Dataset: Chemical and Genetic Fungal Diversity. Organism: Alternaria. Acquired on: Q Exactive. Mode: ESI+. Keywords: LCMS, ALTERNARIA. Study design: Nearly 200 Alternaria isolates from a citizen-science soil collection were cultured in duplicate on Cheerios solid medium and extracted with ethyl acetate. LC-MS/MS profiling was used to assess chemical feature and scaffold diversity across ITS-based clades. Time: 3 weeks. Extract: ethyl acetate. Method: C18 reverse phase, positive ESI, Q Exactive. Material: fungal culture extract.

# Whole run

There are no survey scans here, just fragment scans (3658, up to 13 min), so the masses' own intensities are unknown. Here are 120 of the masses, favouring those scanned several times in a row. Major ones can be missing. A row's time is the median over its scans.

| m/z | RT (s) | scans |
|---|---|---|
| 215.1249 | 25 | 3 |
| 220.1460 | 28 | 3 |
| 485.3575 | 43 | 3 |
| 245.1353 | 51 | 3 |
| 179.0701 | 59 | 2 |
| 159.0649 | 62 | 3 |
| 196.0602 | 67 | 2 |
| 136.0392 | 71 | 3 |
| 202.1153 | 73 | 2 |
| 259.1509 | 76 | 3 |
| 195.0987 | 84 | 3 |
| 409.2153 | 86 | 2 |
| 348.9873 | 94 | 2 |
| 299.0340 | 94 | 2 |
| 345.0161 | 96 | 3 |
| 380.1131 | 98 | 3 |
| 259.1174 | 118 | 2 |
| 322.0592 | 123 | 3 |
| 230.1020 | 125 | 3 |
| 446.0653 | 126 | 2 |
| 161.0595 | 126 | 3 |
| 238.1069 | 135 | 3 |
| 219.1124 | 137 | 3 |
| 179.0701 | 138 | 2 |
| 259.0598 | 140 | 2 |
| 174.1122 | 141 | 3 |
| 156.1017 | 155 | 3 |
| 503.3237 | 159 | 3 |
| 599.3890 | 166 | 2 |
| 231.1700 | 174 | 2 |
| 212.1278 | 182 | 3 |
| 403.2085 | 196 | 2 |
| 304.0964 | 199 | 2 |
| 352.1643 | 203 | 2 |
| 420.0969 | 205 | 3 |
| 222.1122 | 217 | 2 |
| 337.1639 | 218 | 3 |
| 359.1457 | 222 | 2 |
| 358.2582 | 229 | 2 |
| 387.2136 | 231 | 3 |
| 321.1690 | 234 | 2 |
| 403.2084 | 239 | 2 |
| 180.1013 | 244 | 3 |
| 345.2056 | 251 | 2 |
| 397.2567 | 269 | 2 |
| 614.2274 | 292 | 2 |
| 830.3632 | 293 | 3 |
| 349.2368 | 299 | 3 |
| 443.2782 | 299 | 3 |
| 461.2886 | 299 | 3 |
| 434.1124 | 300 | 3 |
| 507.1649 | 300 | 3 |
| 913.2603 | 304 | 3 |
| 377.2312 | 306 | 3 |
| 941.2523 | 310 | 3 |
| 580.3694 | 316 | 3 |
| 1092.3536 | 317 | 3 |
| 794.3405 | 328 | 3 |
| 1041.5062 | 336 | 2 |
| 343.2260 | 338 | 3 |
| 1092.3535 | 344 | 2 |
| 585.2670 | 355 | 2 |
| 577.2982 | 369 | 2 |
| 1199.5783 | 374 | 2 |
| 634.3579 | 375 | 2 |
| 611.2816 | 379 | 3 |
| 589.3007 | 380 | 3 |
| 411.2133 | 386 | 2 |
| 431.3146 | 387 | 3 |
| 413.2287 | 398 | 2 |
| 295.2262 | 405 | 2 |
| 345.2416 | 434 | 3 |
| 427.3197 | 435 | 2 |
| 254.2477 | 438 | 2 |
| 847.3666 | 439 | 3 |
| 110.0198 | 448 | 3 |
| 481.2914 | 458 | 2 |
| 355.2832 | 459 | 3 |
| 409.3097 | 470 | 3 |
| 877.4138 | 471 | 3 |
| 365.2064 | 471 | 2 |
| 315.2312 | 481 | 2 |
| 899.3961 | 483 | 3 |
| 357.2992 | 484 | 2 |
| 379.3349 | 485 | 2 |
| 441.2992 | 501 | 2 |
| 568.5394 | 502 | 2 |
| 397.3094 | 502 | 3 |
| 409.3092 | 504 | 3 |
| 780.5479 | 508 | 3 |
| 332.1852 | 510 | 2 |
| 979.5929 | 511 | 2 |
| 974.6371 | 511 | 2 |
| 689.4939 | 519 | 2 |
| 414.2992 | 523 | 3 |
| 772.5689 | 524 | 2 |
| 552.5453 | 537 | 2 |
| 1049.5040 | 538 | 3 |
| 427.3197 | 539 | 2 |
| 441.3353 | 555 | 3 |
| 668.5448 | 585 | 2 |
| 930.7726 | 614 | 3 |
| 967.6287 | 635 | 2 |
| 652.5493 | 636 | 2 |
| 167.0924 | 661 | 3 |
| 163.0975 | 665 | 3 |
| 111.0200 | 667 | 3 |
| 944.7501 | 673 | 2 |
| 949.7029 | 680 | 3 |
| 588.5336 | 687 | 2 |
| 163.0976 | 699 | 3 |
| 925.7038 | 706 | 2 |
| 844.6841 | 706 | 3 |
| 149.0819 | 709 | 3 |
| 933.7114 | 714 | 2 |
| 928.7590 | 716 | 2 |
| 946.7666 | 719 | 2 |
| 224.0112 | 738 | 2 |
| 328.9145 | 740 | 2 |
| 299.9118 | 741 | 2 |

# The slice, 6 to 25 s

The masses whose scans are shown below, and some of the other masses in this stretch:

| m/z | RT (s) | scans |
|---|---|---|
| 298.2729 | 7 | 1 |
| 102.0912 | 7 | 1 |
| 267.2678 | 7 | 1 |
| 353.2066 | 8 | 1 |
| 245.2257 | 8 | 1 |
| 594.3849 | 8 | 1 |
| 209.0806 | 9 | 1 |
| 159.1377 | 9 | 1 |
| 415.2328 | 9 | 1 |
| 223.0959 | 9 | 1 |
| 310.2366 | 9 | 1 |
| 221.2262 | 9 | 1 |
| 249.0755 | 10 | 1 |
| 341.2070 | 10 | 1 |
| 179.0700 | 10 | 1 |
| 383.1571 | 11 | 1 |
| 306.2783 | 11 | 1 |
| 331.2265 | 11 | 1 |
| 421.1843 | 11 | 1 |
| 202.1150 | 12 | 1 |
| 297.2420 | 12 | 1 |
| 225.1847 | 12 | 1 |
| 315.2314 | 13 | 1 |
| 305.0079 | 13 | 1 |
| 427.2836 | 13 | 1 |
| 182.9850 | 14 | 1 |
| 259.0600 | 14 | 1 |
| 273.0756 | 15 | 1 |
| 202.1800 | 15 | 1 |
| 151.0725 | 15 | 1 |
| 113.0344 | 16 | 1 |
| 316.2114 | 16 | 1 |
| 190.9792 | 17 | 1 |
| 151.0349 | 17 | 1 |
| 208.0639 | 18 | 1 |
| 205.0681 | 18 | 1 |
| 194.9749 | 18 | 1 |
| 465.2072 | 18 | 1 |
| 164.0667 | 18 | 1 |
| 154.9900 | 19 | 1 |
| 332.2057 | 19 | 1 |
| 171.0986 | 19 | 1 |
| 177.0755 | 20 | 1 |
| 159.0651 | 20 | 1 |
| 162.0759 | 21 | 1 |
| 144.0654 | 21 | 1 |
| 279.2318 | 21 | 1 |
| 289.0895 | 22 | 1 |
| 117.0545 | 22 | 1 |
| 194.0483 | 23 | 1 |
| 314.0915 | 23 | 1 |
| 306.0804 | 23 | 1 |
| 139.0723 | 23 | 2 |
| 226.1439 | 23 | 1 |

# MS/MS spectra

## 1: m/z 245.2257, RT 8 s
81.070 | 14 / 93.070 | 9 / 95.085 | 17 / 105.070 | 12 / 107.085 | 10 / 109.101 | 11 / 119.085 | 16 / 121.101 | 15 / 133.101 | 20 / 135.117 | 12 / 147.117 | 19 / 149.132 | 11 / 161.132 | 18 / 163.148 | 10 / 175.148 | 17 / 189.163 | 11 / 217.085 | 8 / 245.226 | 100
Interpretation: Level 4: C18H29+.
Annotated peaks: 81.070 C6H9+; 93.070 C7H9+; 95.085 C7H11+; 105.070 C8H9+; 107.085 C8H11+; 109.101 C8H13+; 119.085 C9H11+; 121.101 C9H13+; 133.101 C10H13+; 135.117 C10H15+; 147.117 C11H15+ (C7H14 lost); 149.132 C11H17+ (C7H12 lost); 161.132 C12H17+ (C6H12 lost); 163.148 C12H19+ (C6H10 lost); 175.148 C13H19+ (C5H10 lost); 189.163 C14H21+ (C4H8 lost); 245.226 C18H29+ (precursor)

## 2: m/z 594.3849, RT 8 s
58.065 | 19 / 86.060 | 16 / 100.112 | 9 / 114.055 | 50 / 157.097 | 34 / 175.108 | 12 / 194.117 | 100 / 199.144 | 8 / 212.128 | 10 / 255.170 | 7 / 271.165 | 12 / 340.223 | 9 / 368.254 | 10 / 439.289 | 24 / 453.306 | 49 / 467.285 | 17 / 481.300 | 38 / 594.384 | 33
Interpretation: Formula C30H51N5O7, ion [M+H]+. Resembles Destruxin B (CCC(C)C1NC(=O)C2CCCN2C(=O)C(CC(C)C)OC(=O)CCNC(=O)C(C)N(C)C(=O)C(C(C)C)N(C)C1=O) but not peak for peak; possibly an isomer.
Annotated peaks: 58.065 C3H8N+; 86.060 C4H8NO+; 114.055 C5H8NO2+; 157.097 C7H13N2O2+; 175.108 C7H15N2O3+; 194.117 C11H16NO2+; 199.144 C10H19N2O2+; 212.128 C11H18NO3+; 255.170 C13H23N2O3+; 271.165 C13H23N2O4+; 340.223 C17H30N3O4+; 368.254 C19H34N3O4+; 453.306 C23H41N4O5+; 481.300 C24H41N4O6+; 594.384 C30H52N5O7+ (precursor)

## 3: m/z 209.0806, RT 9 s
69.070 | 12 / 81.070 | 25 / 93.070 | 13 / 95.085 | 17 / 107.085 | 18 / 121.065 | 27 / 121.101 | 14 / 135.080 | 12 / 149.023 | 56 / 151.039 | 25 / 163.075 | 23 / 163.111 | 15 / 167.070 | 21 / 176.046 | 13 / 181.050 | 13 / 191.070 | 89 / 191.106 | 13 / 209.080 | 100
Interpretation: Ion formula C11H13O4+; adduct and structure open. Possibly formed in the source.
Annotated peaks: 69.070 C5H9+; 81.070 C6H9+; 93.070 C7H9+; 95.085 C7H11+; 107.085 C8H11+; 121.065 C8H9O+ (C3H4O3 lost); 121.101 C9H13+ (C2O4 lost); 135.080 C9H11O+ (C2H2O3 lost); 149.023 C8H5O3+ (C3H8O lost); 151.039 C8H7O3+ (C3H6O lost); 163.075 C10H11O2+ (CH2O2 lost); 167.070 C9H11O3+ (C2H2O lost); 176.046 C10H8O3+•; 181.050 C9H9O4+ (C2H4 lost); 191.070 C11H11O3+ (H2O lost); 209.080 C11H13O4+ (precursor)

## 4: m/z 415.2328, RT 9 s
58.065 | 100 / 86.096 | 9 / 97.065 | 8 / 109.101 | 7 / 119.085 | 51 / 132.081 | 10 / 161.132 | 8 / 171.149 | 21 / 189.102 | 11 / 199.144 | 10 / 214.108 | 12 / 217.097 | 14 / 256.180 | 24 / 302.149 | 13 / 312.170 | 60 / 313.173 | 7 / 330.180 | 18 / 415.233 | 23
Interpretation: Formula C22H30N4O4, ion [M+H]+. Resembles Tentoxin (CC(C)CC1NC(=O)C(C)N(C)C(=O)CNC(=O)C(=Cc2ccccc2)N(C)C1=O) but not peak for peak; possibly an isomer. Belongs to Carboxylic acids and derivatives.
Annotated peaks: 58.065 C3H8N+; 86.096 C5H12N+; 132.081 C9H10N+; 171.149 C9H19N2O+; 189.102 C11H13N2O+; 199.144 C10H19N2O2+; 217.097 C12H13N2O2+; 256.180 C16H22N3+; 302.149 C16H20N3O3+; 312.170 C18H22N3O2+; 330.180 C18H24N3O3+ (C4H7NO lost); 415.233 C22H31N4O4+ (precursor)

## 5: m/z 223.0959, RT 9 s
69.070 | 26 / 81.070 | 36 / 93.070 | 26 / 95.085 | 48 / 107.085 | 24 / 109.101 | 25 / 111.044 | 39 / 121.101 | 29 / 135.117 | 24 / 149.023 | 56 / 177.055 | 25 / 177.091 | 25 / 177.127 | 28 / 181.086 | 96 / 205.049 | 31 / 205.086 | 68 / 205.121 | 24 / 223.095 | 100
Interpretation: Ion formula C12H15O4+; adduct and structure open.
Annotated peaks: 69.070 C5H9+; 81.070 C6H9+; 93.070 C7H9+; 95.085 C7H11+; 107.085 C8H11+; 109.101 C8H13+; 111.044 C6H7O2+; 121.101 C9H13+; 135.117 C10H15+ (C2O4 lost); 149.023 C8H5O3+ (C4H10O lost); 177.055 C10H9O3+ (C2H6O lost); 177.091 C11H13O2+ (CH2O2 lost); 181.086 C10H13O3+ (C2H2O lost); 205.086 C12H13O3+ (H2O lost); 223.095 C12H15O4+ (precursor)

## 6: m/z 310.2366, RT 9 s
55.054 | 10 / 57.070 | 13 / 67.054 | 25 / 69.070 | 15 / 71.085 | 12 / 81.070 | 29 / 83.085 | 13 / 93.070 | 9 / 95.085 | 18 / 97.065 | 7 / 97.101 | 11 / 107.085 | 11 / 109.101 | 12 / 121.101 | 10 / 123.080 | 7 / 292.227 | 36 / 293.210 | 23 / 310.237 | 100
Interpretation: Ion formula C18H32NO3+; adduct and structure open.
Annotated peaks: 55.054 C4H7+; 57.070 C4H9+; 67.054 C5H7+; 69.070 C5H9+; 71.085 C5H11+; 81.070 C6H9+; 83.085 C6H11+; 93.070 C7H9+; 95.085 C7H11+; 97.065 C6H9O+; 97.101 C7H13+; 107.085 C8H11+; 109.101 C8H13+; 121.101 C9H13+; 123.080 C8H11O+; 292.227 C18H30NO2+ (H2O lost); 293.210 C18H29O3+ (NH3 lost); 310.237 C18H32NO3+ (precursor)

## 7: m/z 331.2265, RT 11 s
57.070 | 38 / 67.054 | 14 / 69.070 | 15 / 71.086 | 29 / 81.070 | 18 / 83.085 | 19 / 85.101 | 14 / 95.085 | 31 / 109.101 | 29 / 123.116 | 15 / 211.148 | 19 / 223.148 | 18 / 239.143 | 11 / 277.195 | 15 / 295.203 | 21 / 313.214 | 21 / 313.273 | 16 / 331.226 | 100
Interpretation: Ion formula C21H31O3+; adduct and structure open.
Annotated peaks: 57.070 C4H9+; 67.054 C5H7+; 69.070 C5H9+; 71.086 C5H11+; 81.070 C6H9+; 83.085 C6H11+; 85.101 C6H13+; 95.085 C7H11+; 109.101 C8H13+; 123.116 C9H15+; 211.148 C16H19+; 277.195 C21H25+ (3 H2O lost); 331.226 C21H31O3+ (precursor)

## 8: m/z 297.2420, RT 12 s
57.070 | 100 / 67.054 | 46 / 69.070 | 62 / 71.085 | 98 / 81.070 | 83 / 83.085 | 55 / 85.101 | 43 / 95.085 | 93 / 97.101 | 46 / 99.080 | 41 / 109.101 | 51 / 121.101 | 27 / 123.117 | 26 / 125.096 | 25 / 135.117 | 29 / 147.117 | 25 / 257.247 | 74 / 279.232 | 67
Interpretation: Ion formula C18H33O3+; adduct and structure open. Possibly formed in the source.
Annotated peaks: 57.070 C4H9+; 67.054 C5H7+; 69.070 C5H9+; 71.085 C5H11+; 81.070 C6H9+; 83.085 C6H11+; 85.101 C6H13+; 95.085 C7H11+; 97.101 C7H13+; 99.080 C6H11O+; 109.101 C8H13+; 121.101 C9H13+; 123.117 C9H15+; 125.096 C8H13O+; 135.117 C10H15+; 147.117 C11H15+; 279.232 C18H31O2+ (H2O lost)

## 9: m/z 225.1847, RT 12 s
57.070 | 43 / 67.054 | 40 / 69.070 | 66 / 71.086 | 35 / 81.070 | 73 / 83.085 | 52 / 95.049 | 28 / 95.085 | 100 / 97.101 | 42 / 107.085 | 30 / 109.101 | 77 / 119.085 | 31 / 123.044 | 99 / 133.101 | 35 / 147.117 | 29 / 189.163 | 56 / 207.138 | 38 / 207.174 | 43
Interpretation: Ion formula C14H25O2+; adduct and structure open.
Annotated peaks: 57.070 C4H9+; 67.054 C5H7+; 69.070 C5H9+; 71.086 C5H11+; 81.070 C6H9+; 83.085 C6H11+; 95.049 C6H7O+; 95.085 C7H11+; 97.101 C7H13+; 107.085 C8H11+; 109.101 C8H13+; 119.085 C9H11+; 147.117 C11H15+; 189.163 C14H21+ (2 H2O lost); 207.174 C14H23O+ (H2O lost)

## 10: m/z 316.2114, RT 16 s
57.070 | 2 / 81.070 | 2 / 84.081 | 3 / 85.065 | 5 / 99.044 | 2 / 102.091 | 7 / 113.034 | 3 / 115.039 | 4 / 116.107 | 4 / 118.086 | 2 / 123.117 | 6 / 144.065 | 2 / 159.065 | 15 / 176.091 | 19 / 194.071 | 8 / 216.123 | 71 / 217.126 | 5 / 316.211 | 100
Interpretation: [M+H]+ of C16H29NO5; best candidate, uncertain: COC(=O)CCC(=O)OCCN1C(C)(C)CC(O)CC1(C)C.
Structure candidates for C16H29NO5 [M+H]+, most likely first: COC(=O)CCC(=O)OCCN1C(C)(C)CC(O)CC1(C)C (0.64); C=C(CC(=O)OC)OOCCN1C(C)(C)CC(O)CC1(C)C (0.06); COC(=O)CCC(=O)OCCN1C(C)(C)CCC(O)C1(C)C (0.03); other (0.27)
Annotated peaks: 84.081 C5H10N+; 85.065 C5H9O+; 102.091 C5H12NO+; 115.039 C5H7O3+; 116.107 C6H14NO+; 123.117 C9H15+; 159.065 C7H11O4+; 176.091 C7H14NO4+; 216.123 C10H18NO4+; 316.211 C16H30NO5+ (precursor)

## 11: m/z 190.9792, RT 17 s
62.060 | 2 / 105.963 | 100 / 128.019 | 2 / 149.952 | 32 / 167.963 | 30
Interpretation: Reads as inorganic or metal-containing ion.

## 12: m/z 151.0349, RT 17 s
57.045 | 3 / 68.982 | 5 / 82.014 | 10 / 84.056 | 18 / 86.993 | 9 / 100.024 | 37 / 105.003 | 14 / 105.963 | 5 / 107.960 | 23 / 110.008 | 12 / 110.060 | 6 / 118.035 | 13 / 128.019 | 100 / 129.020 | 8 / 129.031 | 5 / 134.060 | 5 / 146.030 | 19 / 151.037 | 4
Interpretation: Likely magnesium adduct ion: MgC5H7N2O2+.

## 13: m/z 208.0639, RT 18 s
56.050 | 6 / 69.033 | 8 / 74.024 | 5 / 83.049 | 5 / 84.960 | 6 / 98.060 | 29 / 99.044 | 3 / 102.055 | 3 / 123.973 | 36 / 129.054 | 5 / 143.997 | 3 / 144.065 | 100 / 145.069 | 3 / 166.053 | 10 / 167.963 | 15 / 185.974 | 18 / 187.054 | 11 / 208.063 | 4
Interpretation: Likely formula C7H13NO4S ([M+H]+, ion C7H14NO4S+).
Structure candidates for C7H13NO4S [M+H]+, most likely first: N-Acetylmethionine sulfoxide, CC(=O)NC(CCS(C)=O)C(=O)O (0.46); other (0.54)
Annotated peaks: 56.050 C3H6N+; 69.033 C4H5O+; 74.024 C2H4NO2+; 83.049 C5H7O+; 98.060 C5H8NO+; 129.054 C6H9O3+ (CH5NOS lost); 144.065 C6H10NO3+ (CH4OS lost); 166.053 C5H12NO3S+ (C2H2O lost); 208.063 C7H14NO4S+ (precursor)

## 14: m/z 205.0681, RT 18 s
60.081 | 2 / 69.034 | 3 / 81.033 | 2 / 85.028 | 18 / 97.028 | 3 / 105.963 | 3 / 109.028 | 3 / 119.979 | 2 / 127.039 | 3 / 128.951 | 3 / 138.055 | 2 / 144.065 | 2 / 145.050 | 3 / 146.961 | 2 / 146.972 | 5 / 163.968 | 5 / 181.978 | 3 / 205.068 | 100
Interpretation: [M+Na]+ of C6H14O6; probably Mannitol, OCC(O)C(O)C(O)C(O)CO or a near isomer. This scan alone may not settle the call.
Annotated peaks: 69.034 C4H5O+; 81.033 C5H5O+; 85.028 C4H5O2+; 97.028 C5H5O2+; 109.028 C6H5O2+; 127.039 C6H7O3+; 145.050 C6H9O4+; 205.068 C6H14NaO6+ (precursor)

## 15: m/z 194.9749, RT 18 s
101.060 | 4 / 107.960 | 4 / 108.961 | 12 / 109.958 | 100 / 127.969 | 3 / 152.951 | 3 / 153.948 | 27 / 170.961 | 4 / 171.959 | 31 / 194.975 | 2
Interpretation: Reads as inorganic or metal-containing ion.

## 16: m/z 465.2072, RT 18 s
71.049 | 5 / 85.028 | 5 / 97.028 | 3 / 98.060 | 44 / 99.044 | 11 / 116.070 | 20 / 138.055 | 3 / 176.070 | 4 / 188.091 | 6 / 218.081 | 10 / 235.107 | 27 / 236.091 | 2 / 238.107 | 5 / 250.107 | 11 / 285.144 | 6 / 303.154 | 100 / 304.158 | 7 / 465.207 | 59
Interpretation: Tentatively COC1=C(NC(CCC(N)=O)COC2OC(CO)C(O)C(O)C2O)CC(O)(CO)CC1=O or a related isomer (C19H32N2O11, [M+H]+).
Structure candidates for C19H32N2O11 [M+H]+, most likely first: COC1=C(NC(CCC(N)=O)COC2OC(CO)C(O)C(O)C2O)CC(O)(CO)CC1=O (0.26); COC1=C(NC(CCC(N)=O)COC2C(CO)OC(O)C(O)C2O)CC(O)(CO)CC1=O (0.13); other (0.61)
Annotated peaks: 71.049 C4H7O+; 85.028 C4H5O2+; 98.060 C5H8NO+; 99.044 C5H7O2+; 116.070 C5H10NO2+; 176.070 C10H10NO2+; 188.091 C8H14NO4+; 218.081 C12H12NO3+; 235.107 C12H15N2O3+; 238.107 C12H16NO4+; 250.107 C13H16NO4+; 285.144 C13H21N2O5+; 303.154 C13H23N2O6+; 465.207 C19H33N2O11+ (precursor)

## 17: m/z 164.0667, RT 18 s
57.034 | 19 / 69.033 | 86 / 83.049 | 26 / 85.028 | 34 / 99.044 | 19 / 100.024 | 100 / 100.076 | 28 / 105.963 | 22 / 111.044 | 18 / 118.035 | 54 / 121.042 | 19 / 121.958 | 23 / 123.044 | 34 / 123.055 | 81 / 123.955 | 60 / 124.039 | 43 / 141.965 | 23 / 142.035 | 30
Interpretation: By mass alone: 111.044 C6H7O2+, 100.076 C5H10NO+, 99.044 C5H7O2+, 85.028 C4H5O2+, 83.049 C5H7O+, 69.033 C4H5O+, 57.034 C3H5O+.

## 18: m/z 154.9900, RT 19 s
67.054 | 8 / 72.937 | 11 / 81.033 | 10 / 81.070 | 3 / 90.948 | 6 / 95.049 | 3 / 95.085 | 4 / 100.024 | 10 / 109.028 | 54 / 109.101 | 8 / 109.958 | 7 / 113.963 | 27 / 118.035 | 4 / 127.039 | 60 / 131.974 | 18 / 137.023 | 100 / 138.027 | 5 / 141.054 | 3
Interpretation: Likely iron adduct ion: FeC4H7N2O+. This scan alone may not settle the call.

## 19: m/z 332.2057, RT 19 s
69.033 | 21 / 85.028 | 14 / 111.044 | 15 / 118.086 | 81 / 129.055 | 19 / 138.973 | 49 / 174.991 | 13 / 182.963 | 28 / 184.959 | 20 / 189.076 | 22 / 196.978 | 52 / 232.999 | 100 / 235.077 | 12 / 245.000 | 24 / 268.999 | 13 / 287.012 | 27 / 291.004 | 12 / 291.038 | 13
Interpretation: Best ion formula, uncertain: C16H30NO6+. This scan alone may not settle the call. Some main peaks are unassigned, so the spectrum may be mixed.

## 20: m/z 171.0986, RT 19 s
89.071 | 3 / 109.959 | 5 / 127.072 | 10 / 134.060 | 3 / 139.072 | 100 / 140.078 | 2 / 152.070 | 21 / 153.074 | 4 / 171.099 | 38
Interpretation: Likely 2-N-(methoxymethyl)-1,3,5-triazine-2,4,6-triamine, COCNc1nc(N)nc(N)n1 (C5H10N6O, [M+H]+). Class: Triazines.
Structure candidates for C5H10N6O [M+H]+, most likely first: 2-N-(methoxymethyl)-1,3,5-triazine-2,4,6-triamine, COCNc1nc(N)nc(N)n1 (0.73); other (0.27)

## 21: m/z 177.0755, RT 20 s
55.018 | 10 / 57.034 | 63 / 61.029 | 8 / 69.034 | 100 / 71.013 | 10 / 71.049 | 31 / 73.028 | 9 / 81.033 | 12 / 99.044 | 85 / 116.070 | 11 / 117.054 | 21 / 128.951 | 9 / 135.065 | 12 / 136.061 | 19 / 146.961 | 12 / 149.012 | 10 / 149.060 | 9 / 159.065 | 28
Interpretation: Ion formula C7H13O5+; adduct and structure open.
Annotated peaks: 55.018 C3H3O+; 57.034 C3H5O+; 61.029 C2H5O2+; 69.034 C4H5O+; 71.013 C3H3O2+; 71.049 C4H7O+; 73.028 C3H5O2+; 81.033 C5H5O+; 99.044 C5H7O2+ (C2H6O3 lost); 117.054 C5H9O3+ (C2H4O2 lost); 135.065 C5H11O4+ (C2H2O lost); 159.065 C7H11O4+ (H2O lost)

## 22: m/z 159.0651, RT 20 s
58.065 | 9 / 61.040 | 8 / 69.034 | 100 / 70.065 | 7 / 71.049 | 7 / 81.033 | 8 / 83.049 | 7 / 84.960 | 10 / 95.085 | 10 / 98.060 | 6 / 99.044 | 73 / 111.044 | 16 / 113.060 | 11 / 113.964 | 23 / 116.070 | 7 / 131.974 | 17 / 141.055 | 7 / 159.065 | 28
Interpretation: Ion formula C7H11O4+; adduct and structure open.
Annotated peaks: 69.034 C4H5O+ (C3H6O3 lost); 71.049 C4H7O+ (C3H4O3 lost); 81.033 C5H5O+ (C2H6O3 lost); 83.049 C5H7O+ (C2H4O3 lost); 99.044 C5H7O2+ (C2H4O2 lost); 111.044 C6H7O2+ (CH4O2 lost); 113.060 C6H9O2+ (CH2O2 lost); 141.055 C7H9O3+ (H2O lost); 159.065 C7H11O4+ (precursor)

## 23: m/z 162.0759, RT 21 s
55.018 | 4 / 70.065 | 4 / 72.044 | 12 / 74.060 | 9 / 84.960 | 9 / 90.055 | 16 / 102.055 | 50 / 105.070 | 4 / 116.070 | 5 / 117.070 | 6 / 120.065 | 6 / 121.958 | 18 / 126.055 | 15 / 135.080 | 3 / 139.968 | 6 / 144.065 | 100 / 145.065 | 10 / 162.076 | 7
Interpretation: Likely formula C6H11NO4 ([M+H]+, ion C6H12NO4+).
Annotated peaks: 72.044 C3H6NO+ (C3H6O3 lost); 74.060 C3H8NO+ (C3H4O3 lost); 90.055 C3H8NO2+ (C3H4O2 lost); 102.055 C4H8NO2+ (C2H4O2 lost); 116.070 C5H10NO2+ (CH2O2 lost); 120.065 C4H10NO3+ (C2H2O lost); 126.055 C6H8NO2+ (2 H2O lost); 144.065 C6H10NO3+ (H2O lost); 162.076 C6H12NO4+ (precursor)

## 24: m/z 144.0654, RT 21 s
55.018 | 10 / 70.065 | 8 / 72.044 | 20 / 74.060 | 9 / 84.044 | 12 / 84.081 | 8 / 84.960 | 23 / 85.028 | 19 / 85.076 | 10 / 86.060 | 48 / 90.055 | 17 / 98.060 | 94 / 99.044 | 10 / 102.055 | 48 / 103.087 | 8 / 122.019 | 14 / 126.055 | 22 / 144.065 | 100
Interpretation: Comes out with scan 23, and together they fit one molecule, C6H11NO4, as [M+H]+ there and [M+H-H2O]+ here. That would make the ion C6H10NO3+.
Annotated peaks: 55.018 C3H3O+ (C3H7NO2 lost); 70.065 C4H8N+ (C2H2O3 lost); 72.044 C3H6NO+ (C3H4O2 lost); 74.060 C3H8NO+ (C3H2O2 lost); 84.044 C4H6NO+ (C2H4O2 lost); 85.028 C4H5O2+ (C2H5NO lost); 86.060 C4H8NO+ (C2H2O2 lost); 90.055 C3H8NO2+ (C3H2O lost); 98.060 C5H8NO+ (CH2O2 lost); 99.044 C5H7O2+ (CH3NO lost); 102.055 C4H8NO2+ (C2H2O lost); 126.055 C6H8NO2+ (H2O lost); 144.065 C6H10NO3+ (precursor)

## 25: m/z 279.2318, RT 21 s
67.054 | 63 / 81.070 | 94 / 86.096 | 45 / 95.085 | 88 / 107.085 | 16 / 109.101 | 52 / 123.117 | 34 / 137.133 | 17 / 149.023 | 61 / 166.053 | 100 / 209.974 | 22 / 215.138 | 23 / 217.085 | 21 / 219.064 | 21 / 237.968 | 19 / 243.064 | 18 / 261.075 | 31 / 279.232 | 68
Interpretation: By mass alone: 137.133 C10H17+, 123.117 C9H15+, 109.101 C8H13+, 107.085 C8H11+, 95.085 C7H11+, 86.096 C5H12N+, 81.070 C6H9+, 67.054 C5H7+.

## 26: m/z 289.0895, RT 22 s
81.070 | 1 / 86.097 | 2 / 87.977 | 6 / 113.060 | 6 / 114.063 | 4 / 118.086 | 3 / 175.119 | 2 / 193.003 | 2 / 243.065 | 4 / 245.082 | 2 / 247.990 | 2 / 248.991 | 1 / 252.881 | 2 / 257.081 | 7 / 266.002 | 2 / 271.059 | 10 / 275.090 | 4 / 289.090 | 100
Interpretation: By mass alone: 118.086 C5H12NO2+, 113.060 C6H9O2+, 86.097 C5H12N+, 81.070 C6H9+.

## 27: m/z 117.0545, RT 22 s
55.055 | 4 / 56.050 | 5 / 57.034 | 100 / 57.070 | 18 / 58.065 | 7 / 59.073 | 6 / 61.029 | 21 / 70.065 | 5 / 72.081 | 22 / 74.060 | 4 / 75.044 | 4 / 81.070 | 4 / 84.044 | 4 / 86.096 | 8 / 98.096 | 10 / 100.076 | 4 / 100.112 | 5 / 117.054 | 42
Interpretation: Likely formula C5H8O3 ([M+H]+, ion C5H9O3+).
Annotated peaks: 57.034 C3H5O+ (C2H4O2 lost); 61.029 C2H5O2+ (C3H4O lost); 117.054 C5H9O3+ (precursor)

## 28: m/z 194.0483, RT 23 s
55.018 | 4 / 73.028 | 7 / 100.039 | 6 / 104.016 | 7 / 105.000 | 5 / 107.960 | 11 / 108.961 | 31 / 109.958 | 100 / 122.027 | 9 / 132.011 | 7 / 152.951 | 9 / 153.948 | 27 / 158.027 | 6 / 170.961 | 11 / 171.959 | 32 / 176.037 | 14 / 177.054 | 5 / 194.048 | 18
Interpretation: Mass differences fit H2O to 176.037. By mass alone: 100.039 C4H6NO2+, 73.028 C3H5O2+.

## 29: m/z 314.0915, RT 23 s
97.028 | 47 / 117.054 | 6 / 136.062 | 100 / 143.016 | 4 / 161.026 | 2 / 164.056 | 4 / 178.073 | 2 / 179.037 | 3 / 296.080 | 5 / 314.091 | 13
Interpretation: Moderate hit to 5'-Deoxy-5'-(methylsulfinyl)adenosine, C1(CS(C)=O)OC(n2cnc3c(N)ncnc32)C(O)C1O; C11H15N5O4S as [M+H]+. The formula is firmer than the structure.
Annotated peaks: 97.028 C5H5O2+; 136.062 C5H6N5+; 143.016 C6H7O2S+; 164.056 C6H6N5O+; 178.073 C7H8N5O+; 314.091 C11H16N5O4S+ (precursor)

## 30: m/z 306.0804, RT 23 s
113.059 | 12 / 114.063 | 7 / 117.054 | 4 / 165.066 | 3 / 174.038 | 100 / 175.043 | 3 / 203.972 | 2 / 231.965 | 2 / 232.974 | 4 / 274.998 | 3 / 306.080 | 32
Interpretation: [M+Na]+ of C10H13N5O5; probably Guanosine, Nc1nc2c(ncn2C2OC(CO)C(O)C2O)c(=O)[nH]1 or a near isomer. Class: Purine nucleosides.
Structure candidates for C10H13N5O5 [M+Na]+, most likely first: Guanosine, Nc1nc2c(ncn2C2OC(CO)C(O)C2O)c(=O)[nH]1 (0.38); other (0.62)
Annotated peaks: 113.059 C6H9O2+; 117.054 C5H9O3+; 174.038 C5H5N5NaO+; 306.080 C10H13N5NaO5+ (precursor)

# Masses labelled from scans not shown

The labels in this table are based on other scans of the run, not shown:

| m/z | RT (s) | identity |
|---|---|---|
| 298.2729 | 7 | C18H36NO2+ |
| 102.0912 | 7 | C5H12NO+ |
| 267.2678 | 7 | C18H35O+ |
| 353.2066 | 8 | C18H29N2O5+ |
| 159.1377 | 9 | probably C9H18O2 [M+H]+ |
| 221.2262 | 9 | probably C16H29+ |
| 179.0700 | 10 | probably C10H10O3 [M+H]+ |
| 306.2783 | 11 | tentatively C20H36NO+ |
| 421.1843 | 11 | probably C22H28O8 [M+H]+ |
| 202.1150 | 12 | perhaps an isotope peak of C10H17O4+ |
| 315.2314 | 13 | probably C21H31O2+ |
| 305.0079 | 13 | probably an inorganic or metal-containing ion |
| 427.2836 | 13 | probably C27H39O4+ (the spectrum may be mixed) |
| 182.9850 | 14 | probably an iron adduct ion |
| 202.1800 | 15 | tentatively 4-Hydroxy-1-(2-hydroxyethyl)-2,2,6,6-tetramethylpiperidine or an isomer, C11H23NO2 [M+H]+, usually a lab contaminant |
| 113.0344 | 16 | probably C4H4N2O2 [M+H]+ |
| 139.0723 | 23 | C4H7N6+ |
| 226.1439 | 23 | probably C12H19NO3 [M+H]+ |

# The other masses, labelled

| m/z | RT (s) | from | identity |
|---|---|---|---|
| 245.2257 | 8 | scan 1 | C18H29+ |
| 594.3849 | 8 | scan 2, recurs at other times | tentatively Destruxin B or an isomer, C30H51N5O7 [M+H]+ (perhaps background, or a peak's tail) |
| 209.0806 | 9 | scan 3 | C11H13O4+ |
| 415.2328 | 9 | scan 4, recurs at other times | tentatively Tentoxin or an isomer, C22H30N4O4 [M+H]+ (perhaps background, or a peak's tail) |
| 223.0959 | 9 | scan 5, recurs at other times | C12H15O4+ (perhaps background, or a peak's tail) |
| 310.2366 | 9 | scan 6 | C18H32NO3+ |
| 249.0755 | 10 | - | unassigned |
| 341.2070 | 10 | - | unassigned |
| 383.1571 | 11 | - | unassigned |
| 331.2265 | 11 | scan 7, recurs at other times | C21H31O3+ (perhaps background, or a peak's tail) |
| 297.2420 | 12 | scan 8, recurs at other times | C18H33O3+ (perhaps background, or a peak's tail) |
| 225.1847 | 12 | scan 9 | C14H25O2+ |
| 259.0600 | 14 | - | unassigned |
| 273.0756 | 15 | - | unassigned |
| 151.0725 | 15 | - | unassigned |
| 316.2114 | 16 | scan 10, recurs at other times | tentatively COC(=O)CCC(=O)OCCN1C(C)(C)CC(O)CC1(C)C, C16H29NO5 [M+H]+, usually a lab contaminant (perhaps background, or a peak's tail) |
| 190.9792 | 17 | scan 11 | probably an inorganic or metal-containing ion |
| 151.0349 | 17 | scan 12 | probably a magnesium adduct ion |
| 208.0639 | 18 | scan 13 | probably C7H13NO4S [M+H]+ |
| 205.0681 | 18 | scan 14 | likely Mannitol or an isomer, C6H14O6 [M+Na]+ |
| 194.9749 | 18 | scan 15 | probably an inorganic or metal-containing ion |
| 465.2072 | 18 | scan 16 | tentatively COC1=C(NC(CCC(N)=O)COC2OC(CO)C(O)C(O)C2O)CC(O)(CO)CC1=O or an isomer, C19H32N2O11 [M+H]+ |
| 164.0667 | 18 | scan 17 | unassigned |
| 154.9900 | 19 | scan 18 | probably an iron adduct ion |
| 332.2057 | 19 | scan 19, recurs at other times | tentatively C16H30NO6+ (the spectrum may be mixed) (perhaps background, or a peak's tail) |
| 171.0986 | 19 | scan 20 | likely 2-N-(methoxymethyl)-1,3,5-triazine-2,4,6-triamine, C5H10N6O [M+H]+ |
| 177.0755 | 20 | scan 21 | C7H13O5+ |
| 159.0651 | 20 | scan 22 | C7H11O4+ |
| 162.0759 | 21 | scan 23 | probably C6H11NO4 [M+H]+ |
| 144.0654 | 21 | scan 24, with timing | probably [M+H-H2O]+ of the molecule that gives 162.0759 (C6H11NO4) |
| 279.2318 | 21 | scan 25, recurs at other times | unassigned (perhaps background, or a peak's tail) |
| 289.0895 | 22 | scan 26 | unassigned |
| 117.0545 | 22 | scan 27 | probably C5H8O3 [M+H]+ |
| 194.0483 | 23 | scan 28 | unassigned |
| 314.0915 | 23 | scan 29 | tentatively 5'-Deoxy-5'-(methylsulfinyl)adenosine or an isomer, C11H15N5O4S [M+H]+ |
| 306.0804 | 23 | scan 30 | likely Guanosine or an isomer, C10H13N5O5 [M+Na]+ |

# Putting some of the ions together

- At 21 s, 2 masses probably come from one molecule, C6H11NO4: 162.0759 [M+H]+ and 144.0654 [M+H-H2O]+.